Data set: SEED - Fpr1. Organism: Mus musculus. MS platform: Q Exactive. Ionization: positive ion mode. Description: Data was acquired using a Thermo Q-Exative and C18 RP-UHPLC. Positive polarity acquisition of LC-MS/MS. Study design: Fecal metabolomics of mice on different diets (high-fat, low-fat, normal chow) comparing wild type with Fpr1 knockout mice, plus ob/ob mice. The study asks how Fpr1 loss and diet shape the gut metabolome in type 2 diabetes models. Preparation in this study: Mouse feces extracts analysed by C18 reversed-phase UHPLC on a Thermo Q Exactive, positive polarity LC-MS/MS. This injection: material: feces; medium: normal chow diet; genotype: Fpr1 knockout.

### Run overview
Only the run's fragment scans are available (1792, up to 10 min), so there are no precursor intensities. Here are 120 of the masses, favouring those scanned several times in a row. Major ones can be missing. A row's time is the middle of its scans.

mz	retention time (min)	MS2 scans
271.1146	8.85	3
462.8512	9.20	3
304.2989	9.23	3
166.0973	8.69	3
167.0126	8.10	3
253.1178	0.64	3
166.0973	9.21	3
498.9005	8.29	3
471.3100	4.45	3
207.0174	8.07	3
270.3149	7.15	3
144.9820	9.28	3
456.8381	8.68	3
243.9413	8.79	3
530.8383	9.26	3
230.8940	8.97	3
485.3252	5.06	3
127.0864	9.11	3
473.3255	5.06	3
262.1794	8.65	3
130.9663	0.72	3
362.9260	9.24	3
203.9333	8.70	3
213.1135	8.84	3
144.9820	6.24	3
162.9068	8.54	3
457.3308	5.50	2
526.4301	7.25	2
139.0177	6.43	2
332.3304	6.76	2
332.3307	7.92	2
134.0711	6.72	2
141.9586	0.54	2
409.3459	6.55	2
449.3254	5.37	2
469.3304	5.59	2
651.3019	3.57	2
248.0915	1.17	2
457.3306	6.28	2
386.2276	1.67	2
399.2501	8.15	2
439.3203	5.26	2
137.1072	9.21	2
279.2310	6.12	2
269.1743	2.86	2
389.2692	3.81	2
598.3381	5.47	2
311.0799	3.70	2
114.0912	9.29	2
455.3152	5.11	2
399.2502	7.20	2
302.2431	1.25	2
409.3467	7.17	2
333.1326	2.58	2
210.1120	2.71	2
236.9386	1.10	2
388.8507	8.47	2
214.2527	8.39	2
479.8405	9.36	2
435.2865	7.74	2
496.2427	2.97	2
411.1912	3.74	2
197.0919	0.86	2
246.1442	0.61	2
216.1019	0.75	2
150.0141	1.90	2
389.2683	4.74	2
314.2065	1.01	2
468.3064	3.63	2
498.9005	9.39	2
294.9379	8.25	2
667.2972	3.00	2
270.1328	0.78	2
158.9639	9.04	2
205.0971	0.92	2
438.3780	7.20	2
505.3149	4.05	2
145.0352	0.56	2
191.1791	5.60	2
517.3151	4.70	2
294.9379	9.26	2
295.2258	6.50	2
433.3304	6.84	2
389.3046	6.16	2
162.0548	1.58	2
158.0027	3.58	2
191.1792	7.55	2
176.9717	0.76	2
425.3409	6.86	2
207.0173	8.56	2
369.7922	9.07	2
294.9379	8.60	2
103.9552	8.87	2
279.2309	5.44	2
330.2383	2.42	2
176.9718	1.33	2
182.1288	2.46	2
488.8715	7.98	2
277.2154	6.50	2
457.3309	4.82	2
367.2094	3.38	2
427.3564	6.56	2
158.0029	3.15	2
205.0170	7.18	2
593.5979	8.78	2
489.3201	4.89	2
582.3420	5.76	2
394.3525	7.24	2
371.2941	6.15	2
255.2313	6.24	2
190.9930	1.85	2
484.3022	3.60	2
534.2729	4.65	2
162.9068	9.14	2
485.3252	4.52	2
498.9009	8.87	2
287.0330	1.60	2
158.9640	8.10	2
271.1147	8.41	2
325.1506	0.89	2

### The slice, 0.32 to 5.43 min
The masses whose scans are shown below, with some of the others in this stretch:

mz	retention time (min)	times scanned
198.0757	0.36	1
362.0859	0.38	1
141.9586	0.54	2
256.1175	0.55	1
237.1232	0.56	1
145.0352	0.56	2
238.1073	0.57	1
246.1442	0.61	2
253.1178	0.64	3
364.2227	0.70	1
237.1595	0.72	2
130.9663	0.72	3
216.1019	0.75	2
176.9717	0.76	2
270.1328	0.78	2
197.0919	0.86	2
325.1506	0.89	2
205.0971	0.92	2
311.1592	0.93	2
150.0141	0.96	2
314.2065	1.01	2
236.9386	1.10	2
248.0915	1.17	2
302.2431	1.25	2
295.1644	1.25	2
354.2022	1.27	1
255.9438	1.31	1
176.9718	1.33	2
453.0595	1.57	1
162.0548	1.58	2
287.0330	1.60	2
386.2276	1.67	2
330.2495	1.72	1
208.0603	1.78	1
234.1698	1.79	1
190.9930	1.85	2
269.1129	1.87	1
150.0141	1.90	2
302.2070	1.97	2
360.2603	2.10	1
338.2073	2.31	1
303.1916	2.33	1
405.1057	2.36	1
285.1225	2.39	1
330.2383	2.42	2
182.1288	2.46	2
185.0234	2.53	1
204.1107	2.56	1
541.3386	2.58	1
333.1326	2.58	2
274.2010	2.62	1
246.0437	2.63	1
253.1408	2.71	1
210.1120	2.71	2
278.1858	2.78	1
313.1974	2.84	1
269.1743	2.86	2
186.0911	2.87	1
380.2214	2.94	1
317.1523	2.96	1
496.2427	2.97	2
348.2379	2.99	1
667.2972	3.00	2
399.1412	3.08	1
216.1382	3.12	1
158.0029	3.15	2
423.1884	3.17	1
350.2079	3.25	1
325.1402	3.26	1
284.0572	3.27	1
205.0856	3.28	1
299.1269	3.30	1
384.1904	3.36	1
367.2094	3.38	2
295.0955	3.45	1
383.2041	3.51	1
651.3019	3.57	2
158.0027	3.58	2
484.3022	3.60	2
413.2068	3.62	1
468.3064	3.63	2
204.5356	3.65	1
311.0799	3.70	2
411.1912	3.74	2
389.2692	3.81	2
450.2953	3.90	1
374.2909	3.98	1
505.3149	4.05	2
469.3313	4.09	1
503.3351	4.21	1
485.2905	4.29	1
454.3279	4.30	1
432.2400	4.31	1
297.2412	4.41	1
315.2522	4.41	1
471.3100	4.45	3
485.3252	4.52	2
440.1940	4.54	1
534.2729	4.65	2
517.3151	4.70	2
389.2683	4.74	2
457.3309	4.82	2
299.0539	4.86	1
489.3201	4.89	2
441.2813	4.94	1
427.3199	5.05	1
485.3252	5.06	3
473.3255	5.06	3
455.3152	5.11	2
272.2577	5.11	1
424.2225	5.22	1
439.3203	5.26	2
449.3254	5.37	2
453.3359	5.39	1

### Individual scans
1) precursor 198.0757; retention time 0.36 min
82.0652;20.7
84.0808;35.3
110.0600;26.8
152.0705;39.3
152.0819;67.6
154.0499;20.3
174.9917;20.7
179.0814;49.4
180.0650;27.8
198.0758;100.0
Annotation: Ion formula C9H12NO4+; adduct and structure open. Confidence 0.98.
Peak assignments:
- 82.0652 C5H8N+ (C4H4O4 lost)
- 84.0808 C5H10N+ (C4H2O4 lost)
- 110.0600 C6H8NO+ (C3H4O3 lost)
- 152.0705 C8H10NO2+ (CH2O2 lost)
- 154.0499 C7H8NO3+ (C2H4O lost)
- 180.0650 C9H10NO3+ (H2O lost)
- 198.0758 C9H12NO4+ precursor

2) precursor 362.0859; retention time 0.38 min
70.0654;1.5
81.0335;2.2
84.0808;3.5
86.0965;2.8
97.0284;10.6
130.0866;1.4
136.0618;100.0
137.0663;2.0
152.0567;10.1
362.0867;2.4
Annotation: Likely formula C11H16N5O7P ([M+H]+, ion C11H17N5O7P+). Confidence 0.99.
Structure candidates for C11H16N5O7P [M+H]+, most likely first:
- COP(=O)(O)OCC1OC(n2cnc3c(N)ncnc32)C(O)C1O, p=0.21
- 2'-O-methyladenosine 5'-monophosphate, COC1C(O)C(COP(=O)(O)O)OC1n1cnc2c(N)ncnc21, p=0.04
- something else, p=0.75
Peak assignments:
- 97.0284 C5H5O2+
- 136.0618 C5H6N5+
- 152.0567 C5H6N5O+
- 362.0867 C11H17N5O7P+ precursor

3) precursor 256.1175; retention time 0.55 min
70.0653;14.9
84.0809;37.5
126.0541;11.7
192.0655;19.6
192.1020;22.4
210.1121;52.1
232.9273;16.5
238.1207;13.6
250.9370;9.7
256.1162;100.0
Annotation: Precursor loses CH2O2 to 210.1121, CH2O2 + H2O to 192.1020. Candidate ion formulas, none certain: C12H18NO5+, score 0.85. The first would be C12H17NO5 as [M+H]+. Under C12H18NO5+: fragment formulas: 210.1121 C11H16NO3+, 192.1020 C11H14NO2+, 192.0655 C10H10NO3+, 126.0541 C6H8NO2+, 84.0809 C5H10N+, 70.0653 C4H8N+.

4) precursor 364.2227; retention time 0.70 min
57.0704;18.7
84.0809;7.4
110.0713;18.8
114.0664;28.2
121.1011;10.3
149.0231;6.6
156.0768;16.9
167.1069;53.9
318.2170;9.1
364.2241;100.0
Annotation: Likely formula C19H29N3O4 ([M+H]+, ion C19H30N3O4+). This scan alone may not settle the call. Confidence 0.80.
Peak assignments:
- 57.0704 C4H9+
- 84.0809 C5H10N+
- 110.0713 C5H8N3+
- 114.0664 C4H8N3O+
- 121.1011 C9H13+
- 149.0231 C8H5O3+
- 156.0768 C6H10N3O2+
- 167.1069 C10H15O2+ (C9H15N3O2 lost)
- 318.2170 C18H28N3O2+ (CH2O2 lost)
- 364.2241 C19H30N3O4+ precursor

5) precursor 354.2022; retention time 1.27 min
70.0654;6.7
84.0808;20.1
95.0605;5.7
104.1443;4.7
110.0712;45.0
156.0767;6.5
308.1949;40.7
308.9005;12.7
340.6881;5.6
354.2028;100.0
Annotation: Likely formula C17H27N3O5 ([M+H]+, ion C17H28N3O5+). Confidence 0.89.
Structure candidates for C17H27N3O5 [M+H]+, most likely first:
- O=C(O)CCCCCCCCCC(=O)NC(Cc1cnc[nH]1)C(=O)O (in silico), p=0.19
- something else, p=0.81
Peak assignments:
- 70.0654 C4H8N+
- 84.0808 C5H10N+
- 95.0605 C5H7N2+
- 110.0712 C5H8N3+
- 156.0767 C6H10N3O2+ (C11H18O3 lost)
- 354.2028 C17H28N3O5+ precursor

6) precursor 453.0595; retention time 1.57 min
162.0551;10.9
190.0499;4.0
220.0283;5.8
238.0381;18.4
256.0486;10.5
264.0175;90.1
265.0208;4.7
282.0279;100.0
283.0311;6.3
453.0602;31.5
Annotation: The ion is best explained as C18H17N2O10S+.
Peak assignments:
- 162.0551 C9H8NO2+
- 190.0499 C10H8NO3+
- 220.0283 C7H10NO5S+
- 264.0175 C8H10NO7S+ (C10H7NO3 lost)
- 282.0279 C8H12NO8S+ (C10H5NO2 lost)
- 453.0602 C18H17N2O10S+ precursor

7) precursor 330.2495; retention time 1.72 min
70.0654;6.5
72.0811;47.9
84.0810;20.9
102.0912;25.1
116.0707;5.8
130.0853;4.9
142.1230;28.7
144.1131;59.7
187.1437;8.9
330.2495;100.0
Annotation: Tentative composition C15H32N5O3+. Confidence 0.75.
Peak assignments:
- 70.0654 C4H8N+
- 72.0811 C4H10N+
- 84.0810 C5H10N+
- 102.0912 C5H12NO+
- 116.0707 C5H10NO2+
- 142.1230 C8H16NO+ (C7H16N4O2 lost)
- 144.1131 C6H14N3O+ (C9H18N2O2 lost)
- 187.1437 C9H19N2O2+ (C6H13N3O lost)
- 330.2495 C15H32N5O3+ precursor

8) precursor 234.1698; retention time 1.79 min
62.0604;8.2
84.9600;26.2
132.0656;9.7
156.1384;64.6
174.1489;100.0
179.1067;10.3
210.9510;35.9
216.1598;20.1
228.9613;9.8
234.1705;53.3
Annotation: Likely formula C11H23NO4 ([M+H]+, ion C11H24NO4+). Confidence 0.98. Class: Carboxylic acids and derivatives.
Peak assignments:
- 62.0604 C2H8NO+ (C9H16O3 lost)
- 132.0656 C5H10NO3+ (C6H14O lost)
- 156.1384 C9H18NO+ (C2H6O3 lost)
- 174.1489 C9H20NO2+ (C2H4O2 lost)
- 216.1598 C11H22NO3+ (H2O lost)
- 234.1705 C11H24NO4+ precursor

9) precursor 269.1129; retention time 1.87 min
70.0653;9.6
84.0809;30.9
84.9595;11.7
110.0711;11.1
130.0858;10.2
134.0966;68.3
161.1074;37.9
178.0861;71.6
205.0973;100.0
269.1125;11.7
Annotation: Tentative composition C12H17N2O5+. Confidence 0.69.
Peak assignments:
- 70.0653 C4H8N+ (C8H9NO5 lost)
- 84.0809 C5H10N+ (C7H7NO5 lost)
- 130.0858 C6H12NO2+ (C6H5NO3 lost)
- 134.0966 C9H12N+ (C3H5NO5 lost)
- 161.1074 C10H13N2+ (C2H4O5 lost)
- 178.0861 C10H12NO2+ (C2H5NO3 lost)
- 205.0973 C11H13N2O2+ (CH2O2 + H2O lost)
- 269.1125 C12H17N2O5+ precursor

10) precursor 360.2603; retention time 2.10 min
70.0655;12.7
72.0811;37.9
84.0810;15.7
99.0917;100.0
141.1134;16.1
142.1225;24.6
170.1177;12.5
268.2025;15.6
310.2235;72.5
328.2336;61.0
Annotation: Precursor loses CH4O to 328.2336. Small ions: 170.1177 C9H16NO2+, 142.1225 C8H16NO+, 141.1134 C6H13N4+, 99.0917 C5H11N2+, 84.0810 C5H10N+, 72.0811 C4H10N+, 70.0655 C4H8N+. Possible markers: 84.0810 (lysine or pipecolate immonium). Candidate ion formulas, none certain: C16H34N5O4+, score 0.26.

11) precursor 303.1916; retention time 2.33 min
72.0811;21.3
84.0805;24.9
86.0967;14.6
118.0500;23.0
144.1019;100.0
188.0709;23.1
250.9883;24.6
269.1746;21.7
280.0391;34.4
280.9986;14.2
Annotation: Tentative composition C14H27N2O5+. The call may need more than this one scan. Confidence 0.65.
Peak assignments:
- 72.0811 C4H10N+
- 84.0805 C5H10N+
- 86.0967 C5H12N+
- 118.0500 C4H8NO3+ (C10H19NO2 lost)
- 144.1019 C7H14NO2+ (C7H13NO3 lost)

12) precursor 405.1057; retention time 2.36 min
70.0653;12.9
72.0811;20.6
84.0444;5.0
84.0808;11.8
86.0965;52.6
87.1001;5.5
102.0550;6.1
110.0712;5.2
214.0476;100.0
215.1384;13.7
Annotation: Tentative composition C20H18N2NaO6+. Confidence 0.54.
Peak assignments:
- 70.0653 C4H8N+
- 72.0811 C4H10N+
- 84.0444 C4H6NO+
- 84.0808 C5H10N+
- 102.0550 C4H8NO2+
- 214.0476 C10H9NNaO3+ (C10H9NO3 lost)

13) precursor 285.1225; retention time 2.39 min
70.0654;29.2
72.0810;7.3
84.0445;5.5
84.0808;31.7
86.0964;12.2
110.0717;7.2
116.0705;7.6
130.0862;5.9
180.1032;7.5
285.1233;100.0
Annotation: Tentative composition C16H17N2O3+. This ion alone may not settle the call. Confidence 0.57.
Peak assignments:
- 70.0654 C4H8N+
- 72.0810 C4H10N+
- 84.0445 C4H6NO+
- 84.0808 C5H10N+
- 116.0705 C5H10NO2+ (C11H7NO lost)
- 130.0862 C6H12NO2+ (C10H5NO lost)
- 285.1233 C16H17N2O3+ precursor

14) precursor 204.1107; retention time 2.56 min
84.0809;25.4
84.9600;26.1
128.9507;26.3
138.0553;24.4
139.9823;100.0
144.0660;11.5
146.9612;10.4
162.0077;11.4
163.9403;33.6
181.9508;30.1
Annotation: Small ions: 144.0660 C6H10NO3+, 84.0809 C5H10N+. Possible markers: 84.0809 (lysine or pipecolate immonium).

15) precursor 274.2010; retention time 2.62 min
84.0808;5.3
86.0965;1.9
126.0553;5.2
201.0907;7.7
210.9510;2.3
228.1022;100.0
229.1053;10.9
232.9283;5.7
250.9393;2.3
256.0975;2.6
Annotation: Tentative composition C14H28NO4+. The call may need more than this one scan.

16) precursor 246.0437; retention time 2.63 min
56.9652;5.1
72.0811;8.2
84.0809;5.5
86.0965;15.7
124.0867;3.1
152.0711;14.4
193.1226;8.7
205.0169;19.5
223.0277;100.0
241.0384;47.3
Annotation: Small ions: 152.0711 C8H10NO2+, 84.0809 C5H10N+, 72.0811 C4H10N+.

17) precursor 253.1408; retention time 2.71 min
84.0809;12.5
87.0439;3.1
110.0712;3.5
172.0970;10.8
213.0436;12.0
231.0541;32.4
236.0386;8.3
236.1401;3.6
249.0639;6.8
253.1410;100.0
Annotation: Small ions: 110.0712 C5H8N3+, 87.0439 C4H7O2+, 84.0809 C5H10N+. Possible markers: 84.0809 (lysine or pipecolate immonium).

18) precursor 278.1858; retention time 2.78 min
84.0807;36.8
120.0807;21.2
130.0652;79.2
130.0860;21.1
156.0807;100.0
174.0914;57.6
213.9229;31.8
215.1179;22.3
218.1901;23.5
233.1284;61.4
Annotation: Likely formula C15H20N2O2 ([M+NH4]+, ion C15H24N3O2+). Confidence 0.77. Class: Indoles and derivatives.
Structure candidates for C15H20N2O2 [M+NH4]+, most likely first:
- N-[(2S)-1-hydroxy-3-(1H-indol-3-yl)propan-2-yl]butanamide, CCCC(=O)NC(CO)Cc1c[nH]c2ccccc12, p=0.26
- CC(C)C(=O)NC(CO)Cc1c[nH]c2ccccc12 (in silico), p=0.03
- something else, p=0.71
Peak assignments:
- 84.0807 C5H10N+ (C10H14N2O2 lost)
- 120.0807 C8H10N+ (C7H14N2O2 lost)
- 130.0652 C9H8N+ (C6H16N2O2 lost)
- 130.0860 C6H12NO2+ (C9H12N2 lost)
- 174.0914 C11H12NO+ (C4H12N2O lost)
- 215.1179 C13H15N2O+
- 233.1284 C13H17N2O2+ (C2H7N lost)

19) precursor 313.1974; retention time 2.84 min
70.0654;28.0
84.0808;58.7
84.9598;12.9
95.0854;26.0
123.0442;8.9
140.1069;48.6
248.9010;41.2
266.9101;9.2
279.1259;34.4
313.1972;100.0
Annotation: Small ions: 95.0854 C7H11+, 84.0808 C5H10N+, 70.0654 C4H8N+. Possible markers: 84.0808 (lysine or pipecolate immonium), 70.0654 (proline immonium).

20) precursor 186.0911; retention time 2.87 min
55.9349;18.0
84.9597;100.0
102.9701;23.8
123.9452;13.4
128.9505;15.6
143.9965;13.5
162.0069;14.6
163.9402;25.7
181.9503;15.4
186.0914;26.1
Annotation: Tentative composition C12H12NO+. May be an in-source fragment. Some main peaks are unassigned, so the spectrum may be mixed.

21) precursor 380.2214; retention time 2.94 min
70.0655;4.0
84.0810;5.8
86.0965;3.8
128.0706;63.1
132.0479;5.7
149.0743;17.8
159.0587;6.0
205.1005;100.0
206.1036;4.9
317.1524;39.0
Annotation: Candidate ion formulas, none certain: C24H30NO3+, score 0.76; C16H34N3O5S+, score 0.22. The first would be C24H29NO3 as [M+H]+. Under C24H30NO3+: assigned ions: 317.1524 C22H21O2+, 205.1005 C16H13+, 128.0706 C6H10NO2+, 84.0810 C5H10N+.

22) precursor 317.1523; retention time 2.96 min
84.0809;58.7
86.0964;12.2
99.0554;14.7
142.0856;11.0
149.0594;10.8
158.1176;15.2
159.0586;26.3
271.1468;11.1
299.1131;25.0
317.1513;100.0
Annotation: Tentative composition C14H25N2O4S+. Confidence 0.55.
Peak assignments:
- 84.0809 C5H10N+
- 86.0964 C5H12N+
- 99.0554 C4H7N2O+
- 142.0856 C7H12NO2+ (C7H13NO2S lost)
- 149.0594 C9H9O2+
- 158.1176 C8H16NO2+ (C6H9NO2S lost)
- 159.0586 C6H11N2OS+ (C8H14O3 lost)
- 271.1468 C13H23N2O2S+ (CH2O2 lost)
- 317.1513 C14H25N2O4S+ precursor

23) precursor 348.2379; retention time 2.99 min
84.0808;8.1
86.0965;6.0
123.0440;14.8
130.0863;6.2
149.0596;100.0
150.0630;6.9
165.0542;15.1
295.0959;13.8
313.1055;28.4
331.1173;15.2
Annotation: Small ions: 130.0863 C6H12NO2+, 123.0440 C7H7O2+, 86.0965 C5H12N+, 84.0808 C5H10N+. Candidate ion formulas, none certain: C17H34NO6+, score 0.23.

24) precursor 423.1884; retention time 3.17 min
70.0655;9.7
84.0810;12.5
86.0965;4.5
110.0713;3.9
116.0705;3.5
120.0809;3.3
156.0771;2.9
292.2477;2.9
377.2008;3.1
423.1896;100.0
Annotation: Likely formula C22H28N2O5 ([M+Na]+, ion C22H28N2NaO5+). This ion alone may not settle the call. Confidence 0.83.
Peak assignments:
- 70.0655 C4H8N+
- 84.0810 C5H10N+
- 86.0965 C5H12N+
- 116.0705 C5H10NO2+
- 120.0809 C8H10N+
- 423.1896 C22H28N2NaO5+ precursor

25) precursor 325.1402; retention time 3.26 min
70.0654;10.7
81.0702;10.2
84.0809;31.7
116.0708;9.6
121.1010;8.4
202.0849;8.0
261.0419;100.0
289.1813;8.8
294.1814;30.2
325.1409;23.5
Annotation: Small ions: 121.1010 C9H13+, 116.0708 C5H10NO2+, 84.0809 C5H10N+, 81.0702 C6H9+, 70.0654 C4H8N+. Possible markers: 84.0809 (lysine or pipecolate immonium).

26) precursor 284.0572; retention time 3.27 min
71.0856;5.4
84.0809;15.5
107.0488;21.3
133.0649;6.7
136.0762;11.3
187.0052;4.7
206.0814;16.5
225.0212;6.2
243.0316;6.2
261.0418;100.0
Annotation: Small ions: 84.0809 C5H10N+, 71.0856 C5H11+. Possible markers: 84.0809 (lysine or pipecolate immonium).

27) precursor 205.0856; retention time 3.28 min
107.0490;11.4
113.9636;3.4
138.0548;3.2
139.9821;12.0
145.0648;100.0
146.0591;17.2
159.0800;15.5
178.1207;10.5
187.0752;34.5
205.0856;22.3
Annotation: Tentative composition C12H13O3+. The call may need more than this one scan. Confidence 0.84.
Peak assignments:
- 107.0490 C7H7O+ (C5H6O2 lost)
- 145.0648 C10H9O+ (C2H4O2 lost)
- 159.0800 C11H11O+ (CH2O2 lost)
- 187.0752 C12H11O2+ (H2O lost)
- 205.0856 C12H13O3+ precursor

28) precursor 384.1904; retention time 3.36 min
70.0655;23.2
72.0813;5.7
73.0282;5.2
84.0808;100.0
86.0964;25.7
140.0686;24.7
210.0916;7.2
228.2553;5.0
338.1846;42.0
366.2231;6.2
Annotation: Precursor loses CH2O2 to 338.1846. Small ions: 86.0964 C5H12N+, 84.0808 C5H10N+, 73.0282 C3H5O2+, 72.0813 C4H10N+, 70.0655 C4H8N+. Possible markers: 86.0964 (leucine or isoleucine immonium), 84.0808 (lysine or pipecolate immonium), 70.0655 (proline immonium).

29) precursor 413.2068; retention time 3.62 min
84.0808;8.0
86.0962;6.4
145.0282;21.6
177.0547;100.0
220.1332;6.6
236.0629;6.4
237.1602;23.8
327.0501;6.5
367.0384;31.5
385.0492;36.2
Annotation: Likely formula C23H28N2O5 ([M+H]+, ion C23H29N2O5+). Confidence 0.85. Class: Cinnamic acids and derivatives.
Structure candidates for C23H28N2O5 [M+H]+, most likely first:
- COc1cc(C=CC(=O)NCCCCNC(=O)CCc2ccc(O)cc2)ccc1O (in silico), p=0.16
- COc1cc(C=CC(=O)N(CCCCN)C(=O)CCc2ccc(O)cc2)ccc1O (in silico), p=0.04
- something else, p=0.80
Peak assignments:
- 84.0808 C5H10N+
- 86.0962 C5H12N+
- 145.0282 C9H5O2+
- 177.0547 C10H9O3+
- 220.1332 C13H18NO2+ (C10H11NO3 lost)
- 237.1602 C13H21N2O2+ (C10H8O3 lost)

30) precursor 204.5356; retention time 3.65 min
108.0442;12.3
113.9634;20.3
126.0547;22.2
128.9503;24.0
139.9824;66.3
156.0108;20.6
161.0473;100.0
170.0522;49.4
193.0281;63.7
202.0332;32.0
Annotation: No annotation.

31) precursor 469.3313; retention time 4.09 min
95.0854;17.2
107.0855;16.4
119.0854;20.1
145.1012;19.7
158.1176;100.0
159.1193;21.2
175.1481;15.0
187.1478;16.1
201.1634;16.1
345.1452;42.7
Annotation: Ion formula C30H45O4+; adduct and structure open. Confidence 0.99.
Structure candidates, most likely first:
- Quillaic acid, CC1(C)CCC2(C(=O)O)C(O)CC3(C)C(=CCC4C5(C)CCC(O)C(C)(C=O)C5CCC43C)C2C1 as [M+H-H2O]+, p=0.09
- Myrianthic acid, CC1CCC2(C(=O)O)CCC3(C)C(=CCC4C5(C)CC(O)C(O)C(C)(CO)C5CCC43C)C2C1(C)O as [M+H-2H2O]+, p=0.04
- Arjungenin, CC1(C)CCC2(C(=O)O)CCC3(C)C(=CCC4C5(C)CC(O)C(O)C(C)(CO)C5CCC43C)C2C1O as [M+H-2H2O]+, p=0.03
- something else, p=0.84
Peak assignments:
- 95.0854 C7H11+
- 107.0855 C8H11+
- 119.0854 C9H11+
- 145.1012 C11H13+
- 175.1481 C13H19+
- 187.1478 C14H19+
- 201.1634 C15H21+

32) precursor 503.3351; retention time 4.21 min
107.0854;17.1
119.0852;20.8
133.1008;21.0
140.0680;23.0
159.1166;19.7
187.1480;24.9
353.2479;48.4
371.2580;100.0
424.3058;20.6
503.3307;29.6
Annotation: Ion formula C30H47O6+; adduct and structure open. Confidence 0.99.
Peak assignments:
- 107.0854 C8H11+
- 119.0852 C9H11+
- 133.1008 C10H13+
- 159.1166 C12H15+
- 187.1480 C14H19+
- 353.2479 C24H33O2+ (C6H14O4 lost)
- 371.2580 C24H35O3+ (C6H12O3 lost)
- 503.3307 C30H47O6+ precursor

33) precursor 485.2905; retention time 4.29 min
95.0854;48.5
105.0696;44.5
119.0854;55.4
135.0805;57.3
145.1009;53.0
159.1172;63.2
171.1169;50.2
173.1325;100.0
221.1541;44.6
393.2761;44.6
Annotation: Ion formula C29H41O6+; adduct and structure open. Confidence 0.98.
Peak assignments:
- 95.0854 C7H11+
- 105.0696 C8H9+
- 119.0854 C9H11+
- 135.0805 C9H11O+
- 145.1009 C11H13+
- 159.1172 C12H15+
- 171.1169 C13H15+
- 173.1325 C13H17+
- 221.1541 C14H21O2+

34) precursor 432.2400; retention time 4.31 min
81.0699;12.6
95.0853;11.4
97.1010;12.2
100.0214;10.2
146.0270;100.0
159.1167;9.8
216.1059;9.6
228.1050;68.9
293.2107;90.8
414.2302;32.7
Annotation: Likely formula C21H37NO6S ([M+H]+, ion C21H38NO6S+). Confidence 0.88.
Peak assignments:
- 81.0699 C6H9+
- 95.0853 C7H11+
- 97.1010 C7H13+
- 100.0214 C4H6NS+
- 146.0270 C5H8NO2S+
- 159.1167 C12H15+
- 216.1059 C10H18NO2S+
- 228.1050 C11H18NO2S+
- 293.2107 C18H29O3+ (C3H9NO3S lost)
- 414.2302 C21H36NO5S+ (H2O lost)

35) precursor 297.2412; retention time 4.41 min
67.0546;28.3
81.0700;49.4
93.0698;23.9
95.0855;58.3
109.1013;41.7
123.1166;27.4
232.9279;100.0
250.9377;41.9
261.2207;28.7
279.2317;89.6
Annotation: Ion formula C18H33O3+; adduct and structure open. Confidence 0.97.
Peak assignments:
- 67.0546 C5H7+
- 81.0700 C6H9+
- 93.0698 C7H9+
- 95.0855 C7H11+
- 109.1013 C8H13+ (C10H20O3 lost)
- 123.1166 C9H15+ (C9H18O3 lost)
- 261.2207 C18H29O+ (2 H2O lost)
- 279.2317 C18H31O2+ (H2O lost)

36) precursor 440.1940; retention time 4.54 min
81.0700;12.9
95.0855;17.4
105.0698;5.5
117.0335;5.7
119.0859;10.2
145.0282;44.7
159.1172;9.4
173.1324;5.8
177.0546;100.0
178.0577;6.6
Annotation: Small ions: 173.1324 C13H17+, 159.1172 C12H15+, 119.0859 C9H11+, 105.0698 C8H9+, 95.0855 C7H11+, 81.0700 C6H9+. Candidate ion formulas, none certain: C20H31N3O6P+, score 0.31.

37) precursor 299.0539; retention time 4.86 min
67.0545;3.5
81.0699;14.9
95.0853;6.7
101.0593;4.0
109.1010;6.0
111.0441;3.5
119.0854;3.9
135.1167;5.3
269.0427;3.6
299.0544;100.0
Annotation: Precursor loses CH2O to 269.0427. Small ions: 111.0441 C6H7O2+, 95.0853 C7H11+, 81.0699 C6H9+, 67.0545 C5H7+. Candidate ion formulas, none certain: C8H15N2O8S+, score 0.33.

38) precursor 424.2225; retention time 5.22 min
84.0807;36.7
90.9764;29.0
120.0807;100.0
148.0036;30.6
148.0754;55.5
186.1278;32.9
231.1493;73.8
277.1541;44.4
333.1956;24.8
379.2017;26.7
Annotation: Likely formula C24H29N3O4 ([M+H]+, ion C24H30N3O4+). Confidence 0.74. Class: Carboxylic acids and derivatives.
Peak assignments:
- 84.0807 C5H10N+
- 120.0807 C8H10N+
- 148.0754 C9H10NO+
- 186.1278 C13H16N+
- 231.1493 C14H19N2O+ (C10H11NO3 lost)
- 277.1541 C15H21N2O3+ (C9H9NO lost)
- 333.1956 C22H25N2O+ (C2H5NO3 lost)
- 379.2017 C23H27N2O3+ (CH3NO lost)

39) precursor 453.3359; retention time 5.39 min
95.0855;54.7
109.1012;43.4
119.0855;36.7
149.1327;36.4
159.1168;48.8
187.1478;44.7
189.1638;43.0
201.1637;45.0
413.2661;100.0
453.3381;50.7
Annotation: Ion formula C30H45O3+; adduct and structure open. Confidence 1.00.
Peak assignments:
- 95.0855 C7H11+
- 109.1012 C8H13+
- 119.0855 C9H11+
- 149.1327 C11H17+
- 159.1168 C12H15+
- 187.1478 C14H19+
- 189.1638 C14H21+
- 201.1637 C15H21+
- 453.3381 C30H45O3+ precursor

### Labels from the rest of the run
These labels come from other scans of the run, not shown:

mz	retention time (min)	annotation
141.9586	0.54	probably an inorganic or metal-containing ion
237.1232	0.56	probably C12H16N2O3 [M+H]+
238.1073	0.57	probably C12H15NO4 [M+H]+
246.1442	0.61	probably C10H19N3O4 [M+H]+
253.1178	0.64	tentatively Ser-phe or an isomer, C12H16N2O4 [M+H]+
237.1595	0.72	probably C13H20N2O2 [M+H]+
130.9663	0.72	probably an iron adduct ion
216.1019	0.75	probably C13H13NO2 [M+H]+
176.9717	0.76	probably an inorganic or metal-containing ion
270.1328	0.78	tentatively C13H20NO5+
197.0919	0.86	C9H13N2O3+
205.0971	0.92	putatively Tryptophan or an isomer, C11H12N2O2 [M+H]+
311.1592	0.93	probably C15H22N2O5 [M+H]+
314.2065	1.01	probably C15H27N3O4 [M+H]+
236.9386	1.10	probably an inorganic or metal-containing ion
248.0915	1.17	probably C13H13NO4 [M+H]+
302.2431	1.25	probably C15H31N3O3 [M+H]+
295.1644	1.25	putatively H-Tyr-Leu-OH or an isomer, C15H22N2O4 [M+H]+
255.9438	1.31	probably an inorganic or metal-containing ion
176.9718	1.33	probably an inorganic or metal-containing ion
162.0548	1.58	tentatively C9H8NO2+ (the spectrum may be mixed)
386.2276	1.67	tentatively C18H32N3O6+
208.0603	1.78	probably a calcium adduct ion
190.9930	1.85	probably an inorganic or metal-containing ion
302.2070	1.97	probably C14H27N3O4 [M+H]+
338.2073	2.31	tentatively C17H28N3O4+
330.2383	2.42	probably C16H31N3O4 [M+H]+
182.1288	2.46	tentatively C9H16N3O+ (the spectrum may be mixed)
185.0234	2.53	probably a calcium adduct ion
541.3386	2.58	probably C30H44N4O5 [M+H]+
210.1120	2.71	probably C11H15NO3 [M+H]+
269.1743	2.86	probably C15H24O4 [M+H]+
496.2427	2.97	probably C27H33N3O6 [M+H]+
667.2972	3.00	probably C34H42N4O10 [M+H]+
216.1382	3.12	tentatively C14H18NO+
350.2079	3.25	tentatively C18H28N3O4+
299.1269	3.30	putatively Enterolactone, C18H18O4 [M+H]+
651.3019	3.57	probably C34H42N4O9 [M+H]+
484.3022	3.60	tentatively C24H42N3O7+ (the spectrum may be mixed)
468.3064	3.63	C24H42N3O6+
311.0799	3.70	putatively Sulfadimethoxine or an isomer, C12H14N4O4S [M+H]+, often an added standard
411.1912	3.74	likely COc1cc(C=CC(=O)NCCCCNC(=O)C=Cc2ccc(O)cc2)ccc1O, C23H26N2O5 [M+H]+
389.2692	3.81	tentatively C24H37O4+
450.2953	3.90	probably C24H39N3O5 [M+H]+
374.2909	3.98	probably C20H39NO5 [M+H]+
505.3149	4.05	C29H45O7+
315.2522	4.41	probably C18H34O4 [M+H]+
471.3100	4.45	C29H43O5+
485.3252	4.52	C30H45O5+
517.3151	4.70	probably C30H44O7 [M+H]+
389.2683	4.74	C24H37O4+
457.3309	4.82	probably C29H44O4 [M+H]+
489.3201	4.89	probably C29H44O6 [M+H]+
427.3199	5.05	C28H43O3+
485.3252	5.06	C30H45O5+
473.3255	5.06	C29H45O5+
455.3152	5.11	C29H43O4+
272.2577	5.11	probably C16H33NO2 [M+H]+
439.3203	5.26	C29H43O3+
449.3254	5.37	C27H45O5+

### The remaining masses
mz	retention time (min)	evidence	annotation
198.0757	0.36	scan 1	C9H12NO4+
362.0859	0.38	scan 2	probably C11H16N5O7P [M+H]+
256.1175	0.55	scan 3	not assigned
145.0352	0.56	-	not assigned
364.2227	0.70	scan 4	probably C19H29N3O4 [M+H]+
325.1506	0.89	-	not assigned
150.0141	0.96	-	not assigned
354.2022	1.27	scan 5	probably C17H27N3O5 [M+H]+
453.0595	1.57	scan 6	C18H17N2O10S+
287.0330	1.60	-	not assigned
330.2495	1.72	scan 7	tentatively C15H32N5O3+
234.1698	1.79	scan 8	probably C11H23NO4 [M+H]+
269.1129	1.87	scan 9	tentatively C12H17N2O5+
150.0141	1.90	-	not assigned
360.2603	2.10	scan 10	not assigned
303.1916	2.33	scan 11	tentatively C14H27N2O5+
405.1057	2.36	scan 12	tentatively C20H18N2NaO6+
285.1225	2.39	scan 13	tentatively C16H17N2O3+
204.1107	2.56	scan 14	not assigned
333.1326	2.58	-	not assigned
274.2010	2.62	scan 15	tentatively C14H28NO4+
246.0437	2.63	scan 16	not assigned
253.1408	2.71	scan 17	not assigned
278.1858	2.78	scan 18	probably C15H20N2O2 [M+NH4]+
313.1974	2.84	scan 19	not assigned
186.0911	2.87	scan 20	tentatively C12H12NO+ (the spectrum may be mixed)
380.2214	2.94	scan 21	not assigned
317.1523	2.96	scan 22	tentatively C14H25N2O4S+
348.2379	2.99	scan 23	not assigned
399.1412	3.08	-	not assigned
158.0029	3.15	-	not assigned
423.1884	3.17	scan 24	probably C22H28N2O5 [M+Na]+
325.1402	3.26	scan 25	not assigned
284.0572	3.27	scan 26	not assigned
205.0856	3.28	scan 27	tentatively C12H13O3+
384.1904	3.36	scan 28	not assigned
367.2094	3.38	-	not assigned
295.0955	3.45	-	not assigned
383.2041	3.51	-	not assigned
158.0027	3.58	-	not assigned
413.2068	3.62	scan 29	probably C23H28N2O5 [M+H]+
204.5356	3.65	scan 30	not assigned
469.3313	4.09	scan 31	C30H45O4+
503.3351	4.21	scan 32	C30H47O6+
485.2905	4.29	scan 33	C29H41O6+
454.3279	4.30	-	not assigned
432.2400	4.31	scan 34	probably C21H37NO6S [M+H]+
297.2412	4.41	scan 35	C18H33O3+
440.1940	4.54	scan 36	not assigned
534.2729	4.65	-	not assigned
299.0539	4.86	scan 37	not assigned
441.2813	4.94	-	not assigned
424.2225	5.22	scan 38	probably C24H29N3O4 [M+H]+
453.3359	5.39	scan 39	C30H45O3+